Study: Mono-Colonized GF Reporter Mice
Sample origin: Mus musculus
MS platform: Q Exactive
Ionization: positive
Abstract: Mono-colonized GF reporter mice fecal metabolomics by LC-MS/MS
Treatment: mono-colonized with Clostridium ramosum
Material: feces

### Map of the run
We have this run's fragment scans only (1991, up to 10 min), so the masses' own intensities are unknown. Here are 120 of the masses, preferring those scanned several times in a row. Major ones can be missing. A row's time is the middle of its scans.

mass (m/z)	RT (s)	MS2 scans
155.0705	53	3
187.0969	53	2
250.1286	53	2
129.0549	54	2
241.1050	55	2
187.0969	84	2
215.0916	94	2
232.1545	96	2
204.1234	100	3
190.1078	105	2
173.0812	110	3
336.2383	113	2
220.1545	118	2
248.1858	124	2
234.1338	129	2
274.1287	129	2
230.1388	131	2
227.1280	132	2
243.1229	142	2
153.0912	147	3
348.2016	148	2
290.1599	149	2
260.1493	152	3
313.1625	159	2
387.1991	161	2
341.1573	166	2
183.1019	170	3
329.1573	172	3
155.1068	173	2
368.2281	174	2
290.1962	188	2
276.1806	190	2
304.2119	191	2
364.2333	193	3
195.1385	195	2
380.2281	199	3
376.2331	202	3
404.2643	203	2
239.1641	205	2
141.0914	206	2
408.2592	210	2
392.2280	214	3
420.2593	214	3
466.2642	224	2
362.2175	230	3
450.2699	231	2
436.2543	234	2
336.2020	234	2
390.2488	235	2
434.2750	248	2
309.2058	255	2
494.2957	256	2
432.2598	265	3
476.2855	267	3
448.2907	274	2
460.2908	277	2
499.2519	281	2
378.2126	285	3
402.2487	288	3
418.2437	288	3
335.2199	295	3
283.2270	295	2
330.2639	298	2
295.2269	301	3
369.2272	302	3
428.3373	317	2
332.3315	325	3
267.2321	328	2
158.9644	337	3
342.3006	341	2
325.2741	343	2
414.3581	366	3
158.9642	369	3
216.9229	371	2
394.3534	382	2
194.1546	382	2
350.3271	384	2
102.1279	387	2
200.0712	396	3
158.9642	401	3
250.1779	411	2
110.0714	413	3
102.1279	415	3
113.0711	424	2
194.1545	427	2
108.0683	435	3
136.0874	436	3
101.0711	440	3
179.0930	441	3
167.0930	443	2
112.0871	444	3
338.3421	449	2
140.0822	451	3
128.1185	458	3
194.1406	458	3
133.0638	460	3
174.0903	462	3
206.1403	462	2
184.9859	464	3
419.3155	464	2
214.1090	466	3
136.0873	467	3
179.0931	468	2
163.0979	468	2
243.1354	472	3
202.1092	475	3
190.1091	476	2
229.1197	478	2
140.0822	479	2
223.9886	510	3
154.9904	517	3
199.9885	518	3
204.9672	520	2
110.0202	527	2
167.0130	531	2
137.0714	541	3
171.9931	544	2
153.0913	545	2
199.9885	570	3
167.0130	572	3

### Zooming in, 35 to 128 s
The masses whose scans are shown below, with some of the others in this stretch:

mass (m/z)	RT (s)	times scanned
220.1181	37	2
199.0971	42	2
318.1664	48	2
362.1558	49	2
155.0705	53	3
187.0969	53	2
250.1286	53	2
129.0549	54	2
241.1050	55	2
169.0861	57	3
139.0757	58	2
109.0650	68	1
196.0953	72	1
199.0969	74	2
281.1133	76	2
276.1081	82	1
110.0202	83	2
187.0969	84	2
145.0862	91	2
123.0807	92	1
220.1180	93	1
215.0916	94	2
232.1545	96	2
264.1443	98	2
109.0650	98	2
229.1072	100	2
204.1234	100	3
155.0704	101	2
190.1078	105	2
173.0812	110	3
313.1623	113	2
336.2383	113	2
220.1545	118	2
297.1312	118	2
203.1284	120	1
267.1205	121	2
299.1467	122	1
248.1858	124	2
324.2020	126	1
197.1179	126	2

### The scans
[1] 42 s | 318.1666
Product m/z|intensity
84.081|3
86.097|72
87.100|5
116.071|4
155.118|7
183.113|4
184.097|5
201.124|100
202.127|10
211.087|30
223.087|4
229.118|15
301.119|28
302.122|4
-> Ion C13H24N3O6+, likely [M+H]+ of C13H23N3O6; structure open.
Candidates for C13H23N3O6 [M+H]+, with the chance of each: Asp-Ile-Ala, CCC(C)C(NC(=O)C(N)CC(=O)O)C(=O)NC(C)C(=O)O 0.16 | Leu-Asp-Ala, CC(C)CC(N)C(=O)NC(CC(=O)O)C(=O)NC(C)C(=O)O 0.09 | Asp-Leu-Ala, CC(C)CC(NC(=O)C(N)CC(=O)O)C(=O)NC(C)C(=O)O 0.07 | Ile-Asp-Ala, CCC(C)C(N)C(=O)NC(CC(=O)O)C(=O)NC(C)C(=O)O 0.04 | something else 0.64
Fragment ions: m/z 86.097 C5H12N+ | m/z 155.118 C8H15N2O+ | m/z 183.113 C9H15N2O2+ | m/z 184.097 C9H14NO3+ | m/z 201.124 C9H17N2O3+ | m/z 229.118 C10H17N2O4+

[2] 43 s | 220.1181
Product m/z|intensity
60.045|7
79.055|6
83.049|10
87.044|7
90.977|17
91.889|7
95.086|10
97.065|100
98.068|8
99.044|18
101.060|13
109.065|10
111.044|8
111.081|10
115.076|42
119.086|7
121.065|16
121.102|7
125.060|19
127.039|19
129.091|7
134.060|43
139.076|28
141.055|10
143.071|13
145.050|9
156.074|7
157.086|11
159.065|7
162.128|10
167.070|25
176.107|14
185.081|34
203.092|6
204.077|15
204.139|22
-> Ion formula C9H18NO5+; adduct and structure open.
Fragment ions: m/z 79.055 C6H7+ | m/z 83.049 C5H7O+ | m/z 87.044 C4H7O2+ | m/z 95.086 C7H11+ | m/z 97.065 C6H9O+ | m/z 99.044 C5H7O2+ | m/z 101.060 C5H9O2+ | m/z 109.065 C7H9O+ | m/z 111.044 C6H7O2+ | m/z 111.081 C7H11O+ | m/z 115.076 C6H11O2+ | m/z 121.065 C8H9O+ | m/z 125.060 C7H9O2+ | m/z 127.039 C6H7O3+ | m/z 129.091 C7H13O2+ | m/z 139.076 C8H11O2+ | m/z 141.055 C7H9O3+ | m/z 143.071 C7H11O3+ | m/z 145.050 C6H9O4+ | m/z 157.086 C8H13O3+ | m/z 159.065 C7H11O4+ | m/z 167.070 C9H11O3+ | m/z 185.081 C9H13O4+ | m/z 203.092 C9H15O5+

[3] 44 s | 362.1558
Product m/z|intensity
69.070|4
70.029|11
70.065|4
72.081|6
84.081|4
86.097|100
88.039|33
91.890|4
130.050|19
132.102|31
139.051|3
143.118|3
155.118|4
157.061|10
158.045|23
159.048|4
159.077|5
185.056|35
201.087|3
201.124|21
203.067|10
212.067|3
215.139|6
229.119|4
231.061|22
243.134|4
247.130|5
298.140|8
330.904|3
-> Ion C14H24N3O8+, likely [M+H]+ of C14H23N3O8; structure open.
Candidates for C14H23N3O8 [M+H]+, with the chance of each: Asp-Asp-Ile, CCC(C)C(NC(=O)C(CC(=O)O)NC(=O)C(N)CC(=O)O)C(=O)O 0.12 | Asp-Asp-Leu, CC(C)CC(NC(=O)C(CC(=O)O)NC(=O)C(N)CC(=O)O)C(=O)O 0.11 | something else 0.77
Fragment ions: m/z 70.029 C3H4NO+ | m/z 72.081 C4H10N+ | m/z 84.081 C5H10N+ | m/z 86.097 C5H12N+ | m/z 88.039 C3H6NO2+ | m/z 130.050 C5H8NO3+ | m/z 132.102 C6H14NO2+ | m/z 155.118 C8H15N2O+ | m/z 157.061 C6H9N2O3+ | m/z 158.045 C6H8NO4+ | m/z 159.077 C6H11N2O3+ | m/z 185.056 C7H9N2O4+ | m/z 201.124 C9H17N2O3+ | m/z 203.067 C7H11N2O5+ | m/z 215.139 C10H19N2O3+ | m/z 231.061 C8H11N2O6+ | m/z 243.134 C11H19N2O4+ | m/z 247.130 C10H19N2O5+ | m/z 298.140 C13H20N3O5+

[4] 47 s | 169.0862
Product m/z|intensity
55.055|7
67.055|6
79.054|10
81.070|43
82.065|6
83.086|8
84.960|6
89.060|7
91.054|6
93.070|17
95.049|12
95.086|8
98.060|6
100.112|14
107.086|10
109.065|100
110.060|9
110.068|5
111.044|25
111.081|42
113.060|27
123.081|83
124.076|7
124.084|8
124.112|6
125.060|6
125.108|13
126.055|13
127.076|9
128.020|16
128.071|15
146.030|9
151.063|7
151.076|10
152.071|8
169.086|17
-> Ion formula C9H13O3+; adduct and structure open.
Fragment ions: m/z 55.055 C4H7+ | m/z 67.055 C5H7+ | m/z 79.054 C6H7+ | m/z 81.070 C6H9+ | m/z 83.086 C6H11+ | m/z 89.060 C4H9O2+ | m/z 91.054 C7H7+ | m/z 93.070 C7H9+ | m/z 95.049 C6H7O+ | m/z 95.086 C7H11+ | m/z 107.086 C8H11+ | m/z 109.065 C7H9O+ | m/z 111.044 C6H7O2+ | m/z 111.081 C7H11O+ | m/z 113.060 C6H9O2+ | m/z 125.060 C7H9O2+ | m/z 127.076 C7H11O2+ | m/z 151.076 C9H11O2+ | m/z 169.086 precursor

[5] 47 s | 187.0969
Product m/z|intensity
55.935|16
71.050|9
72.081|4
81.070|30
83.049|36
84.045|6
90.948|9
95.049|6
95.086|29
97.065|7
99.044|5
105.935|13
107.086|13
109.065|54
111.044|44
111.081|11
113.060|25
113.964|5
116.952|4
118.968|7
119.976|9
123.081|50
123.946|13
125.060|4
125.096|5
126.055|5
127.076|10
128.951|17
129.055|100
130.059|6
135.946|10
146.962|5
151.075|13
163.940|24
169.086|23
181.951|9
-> Ion formula C9H15O4+; adduct and structure open.
Fragment ions: m/z 71.050 C4H7O+ | m/z 81.070 C6H9+ | m/z 83.049 C5H7O+ | m/z 95.049 C6H7O+ | m/z 95.086 C7H11+ | m/z 97.065 C6H9O+ | m/z 99.044 C5H7O2+ | m/z 107.086 C8H11+ | m/z 109.065 C7H9O+ | m/z 111.044 C6H7O2+ | m/z 111.081 C7H11O+ | m/z 113.060 C6H9O2+ | m/z 125.060 C7H9O2+ | m/z 125.096 C8H13O+ | m/z 127.076 C7H11O2+ | m/z 129.055 C6H9O3+ | m/z 151.075 C9H11O2+ | m/z 169.086 C9H13O3+

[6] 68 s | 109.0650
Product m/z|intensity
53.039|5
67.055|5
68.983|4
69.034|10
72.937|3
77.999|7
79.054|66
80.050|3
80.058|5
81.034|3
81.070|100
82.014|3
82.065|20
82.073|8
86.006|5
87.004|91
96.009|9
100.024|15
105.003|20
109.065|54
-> Ion formula C7H9O+; adduct and structure open. Another ion of the same compound would help confirm this.
Fragment ions: m/z 53.039 C4H5+ | m/z 67.055 C5H7+ | m/z 69.034 C4H5O+ | m/z 79.054 C6H7+ | m/z 81.070 C6H9+ | m/z 109.065 precursor

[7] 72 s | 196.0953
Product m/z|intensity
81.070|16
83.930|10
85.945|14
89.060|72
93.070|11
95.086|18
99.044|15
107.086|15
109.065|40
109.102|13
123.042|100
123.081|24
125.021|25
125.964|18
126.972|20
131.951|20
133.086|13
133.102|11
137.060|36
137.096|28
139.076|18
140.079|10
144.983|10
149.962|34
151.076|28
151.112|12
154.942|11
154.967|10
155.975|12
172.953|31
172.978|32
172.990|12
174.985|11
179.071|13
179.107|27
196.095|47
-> By mass alone: 133.086 C6H13O3+, 109.102 C8H13+, 109.065 C7H9O+, 107.086 C8H11+, 99.044 C5H7O2+, 95.086 C7H11+, 93.070 C7H9+, 89.060 C4H9O2+, 81.070 C6H9+. Often a marker: 89.060 (polyethylene glycol unit); isomers are possible.

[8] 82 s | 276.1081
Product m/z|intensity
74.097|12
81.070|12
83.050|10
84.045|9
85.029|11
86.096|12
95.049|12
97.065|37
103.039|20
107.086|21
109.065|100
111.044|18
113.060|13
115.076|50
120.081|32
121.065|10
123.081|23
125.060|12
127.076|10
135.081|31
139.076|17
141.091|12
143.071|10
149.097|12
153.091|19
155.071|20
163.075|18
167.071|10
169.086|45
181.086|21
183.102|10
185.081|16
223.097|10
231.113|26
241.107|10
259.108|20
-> Ion formula C11H18NO7+; adduct and structure open.
Fragment ions: m/z 81.070 C6H9+ | m/z 83.050 C5H7O+ | m/z 85.029 C4H5O2+ | m/z 95.049 C6H7O+ | m/z 97.065 C6H9O+ | m/z 103.039 C4H7O3+ | m/z 107.086 C8H11+ | m/z 109.065 C7H9O+ | m/z 111.044 C6H7O2+ | m/z 113.060 C6H9O2+ | m/z 115.076 C6H11O2+ | m/z 121.065 C8H9O+ | m/z 125.060 C7H9O2+ | m/z 127.076 C7H11O2+ | m/z 135.081 C9H11O+ | m/z 139.076 C8H11O2+ | m/z 141.091 C8H13O2+ | m/z 143.071 C7H11O3+ | m/z 149.097 C10H13O+ | m/z 153.091 C9H13O2+ | m/z 155.071 C8H11O3+ | m/z 163.075 C10H11O2+ | m/z 167.071 C9H11O3+ | m/z 169.086 C9H13O3+ | m/z 181.086 C10H13O3+ | m/z 183.102 C10H15O3+ | m/z 185.081 C9H13O4+

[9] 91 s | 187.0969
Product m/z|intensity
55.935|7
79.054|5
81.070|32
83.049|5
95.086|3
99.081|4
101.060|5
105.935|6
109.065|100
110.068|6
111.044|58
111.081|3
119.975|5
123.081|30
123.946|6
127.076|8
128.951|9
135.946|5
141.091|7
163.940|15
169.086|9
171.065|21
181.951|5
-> Ion formula C9H15O4+; adduct and structure open.
Fragment ions: m/z 79.054 C6H7+ | m/z 81.070 C6H9+ | m/z 83.049 C5H7O+ | m/z 101.060 C5H9O2+ | m/z 109.065 C7H9O+ | m/z 111.044 C6H7O2+ | m/z 127.076 C7H11O2+ | m/z 141.091 C8H13O2+ | m/z 169.086 C9H13O3+ | m/z 171.065 C8H11O4+

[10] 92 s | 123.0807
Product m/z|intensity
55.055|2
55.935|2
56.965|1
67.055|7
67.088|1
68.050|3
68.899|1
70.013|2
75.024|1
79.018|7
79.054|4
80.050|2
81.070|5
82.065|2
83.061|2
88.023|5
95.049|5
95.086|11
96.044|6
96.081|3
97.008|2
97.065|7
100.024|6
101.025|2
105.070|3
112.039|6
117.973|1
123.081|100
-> Ion formula C8H11O+; adduct and structure open.
Fragment ions: m/z 55.055 C4H7+ | m/z 67.055 C5H7+ | m/z 79.018 C5H3O+ | m/z 79.054 C6H7+ | m/z 81.070 C6H9+ | m/z 95.049 C6H7O+ | m/z 95.086 C7H11+ | m/z 97.065 C6H9O+ | m/z 105.070 C8H9+

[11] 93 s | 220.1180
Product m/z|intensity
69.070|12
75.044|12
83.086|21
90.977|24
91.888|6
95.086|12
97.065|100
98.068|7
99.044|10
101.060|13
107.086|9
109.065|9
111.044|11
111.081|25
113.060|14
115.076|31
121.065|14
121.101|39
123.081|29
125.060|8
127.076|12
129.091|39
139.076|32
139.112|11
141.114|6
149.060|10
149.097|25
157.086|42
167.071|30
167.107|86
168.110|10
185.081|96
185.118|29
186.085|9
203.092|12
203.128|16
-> Ion C9H18NO5+, likely [M+NH4]+ of C9H14O5; structure open.
Fragment ions: m/z 69.070 C5H9+ | m/z 75.044 C3H7O2+ | m/z 83.086 C6H11+ | m/z 95.086 C7H11+ | m/z 97.065 C6H9O+ | m/z 99.044 C5H7O2+ | m/z 101.060 C5H9O2+ | m/z 107.086 C8H11+ | m/z 109.065 C7H9O+ | m/z 111.044 C6H7O2+ | m/z 111.081 C7H11O+ | m/z 113.060 C6H9O2+ | m/z 115.076 C6H11O2+ | m/z 121.065 C8H9O+ | m/z 125.060 C7H9O2+ | m/z 127.076 C7H11O2+ | m/z 129.091 C7H13O2+ | m/z 139.076 C8H11O2+ | m/z 149.060 C9H9O2+ | m/z 157.086 C8H13O3+ | m/z 167.071 C9H11O3+ | m/z 185.081 C9H13O4+ | m/z 203.092 C9H15O5+

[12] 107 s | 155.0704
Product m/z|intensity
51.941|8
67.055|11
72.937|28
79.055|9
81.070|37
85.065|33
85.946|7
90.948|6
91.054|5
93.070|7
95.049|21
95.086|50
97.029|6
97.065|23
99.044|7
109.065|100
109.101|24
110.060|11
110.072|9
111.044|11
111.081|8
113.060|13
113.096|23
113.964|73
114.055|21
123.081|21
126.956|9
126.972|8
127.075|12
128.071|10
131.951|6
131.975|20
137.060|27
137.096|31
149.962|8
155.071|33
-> Ion formula C8H11O3+; adduct and structure open. Possibly formed in the source.
Fragment ions: m/z 67.055 C5H7+ | m/z 79.055 C6H7+ | m/z 81.070 C6H9+ | m/z 85.065 C5H9O+ | m/z 91.054 C7H7+ | m/z 93.070 C7H9+ | m/z 95.049 C6H7O+ | m/z 97.029 C5H5O2+ | m/z 97.065 C6H9O+ | m/z 99.044 C5H7O2+ | m/z 109.065 C7H9O+ | m/z 111.044 C6H7O2+ | m/z 111.081 C7H11O+ | m/z 113.060 C6H9O2+ | m/z 127.075 C7H11O2+ | m/z 137.060 C8H9O2+ | m/z 155.071 precursor

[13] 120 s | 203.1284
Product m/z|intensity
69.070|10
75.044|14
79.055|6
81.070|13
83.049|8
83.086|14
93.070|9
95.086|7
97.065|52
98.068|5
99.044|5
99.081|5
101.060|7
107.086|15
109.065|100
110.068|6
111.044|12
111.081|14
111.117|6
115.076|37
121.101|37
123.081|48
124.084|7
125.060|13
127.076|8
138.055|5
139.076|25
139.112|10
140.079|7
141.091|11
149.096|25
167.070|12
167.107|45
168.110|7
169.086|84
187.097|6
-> Ion C10H19O4+, likely [M+H]+ of C10H18O4; structure open.
Fragment ions: m/z 69.070 C5H9+ | m/z 75.044 C3H7O2+ | m/z 79.055 C6H7+ | m/z 81.070 C6H9+ | m/z 83.049 C5H7O+ | m/z 83.086 C6H11+ | m/z 93.070 C7H9+ | m/z 95.086 C7H11+ | m/z 97.065 C6H9O+ | m/z 99.044 C5H7O2+ | m/z 99.081 C6H11O+ | m/z 101.060 C5H9O2+ | m/z 107.086 C8H11+ | m/z 109.065 C7H9O+ | m/z 111.044 C6H7O2+ | m/z 111.081 C7H11O+ | m/z 111.117 C8H15+ | m/z 115.076 C6H11O2+ | m/z 125.060 C7H9O2+ | m/z 127.076 C7H11O2+ | m/z 139.076 C8H11O2+ | m/z 139.112 C9H15O+ | m/z 141.091 C8H13O2+ | m/z 149.096 C10H13O+ | m/z 167.107 C10H15O2+ | m/z 169.086 C9H13O3+ | m/z 187.097 C9H15O4+

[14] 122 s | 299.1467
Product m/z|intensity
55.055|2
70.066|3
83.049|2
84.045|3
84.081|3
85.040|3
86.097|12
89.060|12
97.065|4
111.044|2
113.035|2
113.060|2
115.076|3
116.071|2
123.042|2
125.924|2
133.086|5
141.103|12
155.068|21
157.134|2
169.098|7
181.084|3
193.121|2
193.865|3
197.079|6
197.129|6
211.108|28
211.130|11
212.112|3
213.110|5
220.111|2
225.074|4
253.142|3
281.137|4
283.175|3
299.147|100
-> C11H19N6O4+ fits the precursor's mass; [M+H]+ of C11H18N6O4. Structure not assigned.
Fragment ions: m/z 55.055 C4H7+ | m/z 70.066 C4H8N+ | m/z 83.049 C5H7O+ | m/z 84.045 C4H6NO+ | m/z 84.081 C5H10N+ | m/z 85.040 C3H5N2O+ | m/z 86.097 C5H12N+ | m/z 89.060 C4H9O2+ | m/z 97.065 C6H9O+ | m/z 111.044 C6H7O2+ | m/z 113.035 C4H5N2O2+ | m/z 113.060 C6H9O2+ | m/z 115.076 C6H11O2+ | m/z 116.071 C5H10NO2+ | m/z 133.086 C6H13O3+ | m/z 141.103 C7H13N2O+ | m/z 157.134 C8H17N2O+ | m/z 169.098 C8H13N2O2+ | m/z 181.084 C6H9N6O+ | m/z 197.079 C6H9N6O2+ | m/z 211.130 C8H15N6O+ | m/z 213.110 C7H13N6O2+ | m/z 225.074 C7H9N6O3+ | m/z 253.142 C10H17N6O2+ | m/z 281.137 C11H17N6O3+ | m/z 299.147 precursor

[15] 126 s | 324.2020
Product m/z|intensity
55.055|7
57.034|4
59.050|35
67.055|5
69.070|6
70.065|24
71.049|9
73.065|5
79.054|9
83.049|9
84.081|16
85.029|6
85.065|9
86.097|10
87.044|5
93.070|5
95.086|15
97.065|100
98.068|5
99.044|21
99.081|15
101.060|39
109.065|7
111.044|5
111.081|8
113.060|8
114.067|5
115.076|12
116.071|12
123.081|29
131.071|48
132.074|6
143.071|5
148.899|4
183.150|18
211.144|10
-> Ion formula C14H30NO7+; adduct and structure open.
Fragment ions: m/z 55.055 C4H7+ | m/z 57.034 C3H5O+ | m/z 59.050 C3H7O+ | m/z 67.055 C5H7+ | m/z 69.070 C5H9+ | m/z 71.049 C4H7O+ | m/z 73.065 C4H9O+ | m/z 79.054 C6H7+ | m/z 83.049 C5H7O+ | m/z 85.029 C4H5O2+ | m/z 85.065 C5H9O+ | m/z 87.044 C4H7O2+ | m/z 93.070 C7H9+ | m/z 95.086 C7H11+ | m/z 97.065 C6H9O+ | m/z 99.044 C5H7O2+ | m/z 99.081 C6H11O+ | m/z 101.060 C5H9O2+ | m/z 109.065 C7H9O+ | m/z 111.044 C6H7O2+ | m/z 111.081 C7H11O+ | m/z 113.060 C6H9O2+ | m/z 115.076 C6H11O2+ | m/z 131.071 C6H11O3+ | m/z 143.071 C7H11O3+

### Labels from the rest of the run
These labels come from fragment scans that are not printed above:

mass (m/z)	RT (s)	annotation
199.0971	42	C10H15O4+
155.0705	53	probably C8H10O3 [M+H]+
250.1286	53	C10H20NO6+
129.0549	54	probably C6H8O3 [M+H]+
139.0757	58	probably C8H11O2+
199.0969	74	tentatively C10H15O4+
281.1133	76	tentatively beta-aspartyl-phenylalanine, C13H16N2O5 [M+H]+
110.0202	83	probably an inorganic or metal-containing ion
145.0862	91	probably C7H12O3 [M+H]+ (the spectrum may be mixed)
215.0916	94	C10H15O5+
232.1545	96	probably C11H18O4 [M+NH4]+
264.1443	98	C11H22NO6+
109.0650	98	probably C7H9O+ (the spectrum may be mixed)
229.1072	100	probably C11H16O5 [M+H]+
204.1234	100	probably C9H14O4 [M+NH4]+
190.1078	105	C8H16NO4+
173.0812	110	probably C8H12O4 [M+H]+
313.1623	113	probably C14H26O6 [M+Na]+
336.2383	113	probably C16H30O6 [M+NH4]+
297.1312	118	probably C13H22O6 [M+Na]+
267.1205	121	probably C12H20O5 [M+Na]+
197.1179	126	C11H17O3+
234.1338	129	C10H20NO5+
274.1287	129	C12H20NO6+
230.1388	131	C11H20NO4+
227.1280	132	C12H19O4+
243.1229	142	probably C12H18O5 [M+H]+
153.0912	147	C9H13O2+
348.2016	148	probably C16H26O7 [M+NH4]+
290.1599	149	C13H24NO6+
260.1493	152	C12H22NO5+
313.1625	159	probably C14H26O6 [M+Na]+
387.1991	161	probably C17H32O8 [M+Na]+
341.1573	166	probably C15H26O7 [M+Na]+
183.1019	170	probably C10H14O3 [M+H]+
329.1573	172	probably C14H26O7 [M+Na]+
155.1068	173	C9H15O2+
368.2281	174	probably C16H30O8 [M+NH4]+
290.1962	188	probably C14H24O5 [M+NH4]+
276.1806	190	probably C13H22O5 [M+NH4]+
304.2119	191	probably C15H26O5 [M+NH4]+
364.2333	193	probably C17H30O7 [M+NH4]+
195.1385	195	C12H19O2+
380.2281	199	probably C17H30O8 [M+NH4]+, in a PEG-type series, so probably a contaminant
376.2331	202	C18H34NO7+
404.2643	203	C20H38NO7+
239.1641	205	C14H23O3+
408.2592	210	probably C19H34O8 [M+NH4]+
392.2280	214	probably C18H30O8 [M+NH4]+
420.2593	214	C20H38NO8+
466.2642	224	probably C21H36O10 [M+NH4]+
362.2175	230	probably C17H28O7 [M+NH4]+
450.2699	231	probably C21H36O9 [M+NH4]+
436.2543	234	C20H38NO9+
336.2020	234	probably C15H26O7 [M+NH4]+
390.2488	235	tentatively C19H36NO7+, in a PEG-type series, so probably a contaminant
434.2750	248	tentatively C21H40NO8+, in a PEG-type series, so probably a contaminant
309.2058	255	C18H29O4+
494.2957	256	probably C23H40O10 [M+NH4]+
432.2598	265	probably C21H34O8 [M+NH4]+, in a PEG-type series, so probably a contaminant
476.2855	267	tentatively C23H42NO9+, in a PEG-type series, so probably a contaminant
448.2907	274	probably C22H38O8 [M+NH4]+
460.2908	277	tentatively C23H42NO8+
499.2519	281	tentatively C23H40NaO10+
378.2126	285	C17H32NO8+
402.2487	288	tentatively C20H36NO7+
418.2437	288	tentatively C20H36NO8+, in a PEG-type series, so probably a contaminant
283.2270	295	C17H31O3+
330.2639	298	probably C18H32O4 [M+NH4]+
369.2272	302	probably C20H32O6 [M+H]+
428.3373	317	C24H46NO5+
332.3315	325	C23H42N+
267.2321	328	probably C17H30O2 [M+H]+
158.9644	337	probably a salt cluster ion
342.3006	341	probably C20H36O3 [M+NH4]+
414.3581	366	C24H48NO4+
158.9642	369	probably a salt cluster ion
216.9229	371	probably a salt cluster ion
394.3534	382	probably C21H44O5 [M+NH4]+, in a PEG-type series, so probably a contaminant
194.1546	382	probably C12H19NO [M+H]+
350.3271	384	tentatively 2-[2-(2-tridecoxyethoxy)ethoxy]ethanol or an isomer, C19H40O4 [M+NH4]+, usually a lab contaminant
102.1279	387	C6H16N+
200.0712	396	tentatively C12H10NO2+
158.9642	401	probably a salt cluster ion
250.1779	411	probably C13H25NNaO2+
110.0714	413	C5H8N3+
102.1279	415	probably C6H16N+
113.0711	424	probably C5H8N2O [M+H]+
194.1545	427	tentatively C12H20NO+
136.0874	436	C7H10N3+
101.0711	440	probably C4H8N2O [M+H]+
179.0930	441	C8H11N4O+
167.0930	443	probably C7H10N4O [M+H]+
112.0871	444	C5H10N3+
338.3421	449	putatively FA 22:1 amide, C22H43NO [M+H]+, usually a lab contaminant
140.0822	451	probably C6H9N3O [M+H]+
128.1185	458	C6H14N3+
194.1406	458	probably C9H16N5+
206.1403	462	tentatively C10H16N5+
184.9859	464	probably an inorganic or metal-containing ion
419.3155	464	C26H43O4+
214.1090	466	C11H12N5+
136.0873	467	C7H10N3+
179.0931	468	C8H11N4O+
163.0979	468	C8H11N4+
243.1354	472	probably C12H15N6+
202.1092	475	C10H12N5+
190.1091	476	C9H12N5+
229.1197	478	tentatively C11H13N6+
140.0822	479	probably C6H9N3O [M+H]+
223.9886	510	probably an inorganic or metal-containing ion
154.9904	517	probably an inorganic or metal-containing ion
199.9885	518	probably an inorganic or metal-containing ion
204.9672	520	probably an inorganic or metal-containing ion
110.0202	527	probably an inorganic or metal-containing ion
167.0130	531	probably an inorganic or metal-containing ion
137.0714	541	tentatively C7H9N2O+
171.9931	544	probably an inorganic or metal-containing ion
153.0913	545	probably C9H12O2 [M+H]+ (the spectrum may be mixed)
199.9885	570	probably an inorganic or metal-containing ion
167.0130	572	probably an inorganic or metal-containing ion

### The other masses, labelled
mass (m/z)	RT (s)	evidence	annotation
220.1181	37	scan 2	C9H18NO5+
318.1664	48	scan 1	probably C13H23N3O6 [M+H]+
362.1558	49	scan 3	probably C14H23N3O8 [M+H]+
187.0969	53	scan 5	C9H15O4+
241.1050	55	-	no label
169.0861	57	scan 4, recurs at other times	C9H13O3+ (perhaps background, or a peak's tail)
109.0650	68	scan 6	probably C7H9O+
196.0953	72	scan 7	no label
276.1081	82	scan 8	C11H18NO7+
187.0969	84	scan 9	C9H15O4+
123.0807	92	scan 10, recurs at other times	C8H11O+ (perhaps background, or a peak's tail)
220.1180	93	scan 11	probably C9H14O5 [M+NH4]+
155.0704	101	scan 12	C8H11O3+
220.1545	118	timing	probably [M+NH4]+ of the molecule that gives 203.1284 (C10H18O4)
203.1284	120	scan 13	probably C10H18O4 [M+H]+
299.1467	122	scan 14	probably C11H18N6O4 [M+H]+
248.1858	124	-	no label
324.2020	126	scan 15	C14H30NO7+
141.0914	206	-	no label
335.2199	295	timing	probably [M+Na]+ of the molecule that gives 330.2639 (C18H32O4)
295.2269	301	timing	probably [M+H-H2O]+ of the molecule that gives 330.2639 (C18H32O4)
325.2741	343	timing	probably [M+H]+ of the molecule that gives 342.3006 (C20H36O3)
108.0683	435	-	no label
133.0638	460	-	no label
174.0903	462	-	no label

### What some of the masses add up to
- At 120 s, 2 masses probably come from one molecule, C10H18O4: 203.1284 [M+H]+ and 220.1545 [M+NH4]+.
- At 298 s, 3 masses probably come from one molecule, C18H32O4: 330.2639 [M+NH4]+, 335.2199 [M+Na]+ and 295.2269 [M+H-H2O]+.
- At 341 s, 2 masses probably come from one molecule, C20H36O3: 342.3006 [M+NH4]+ and 325.2741 [M+H]+.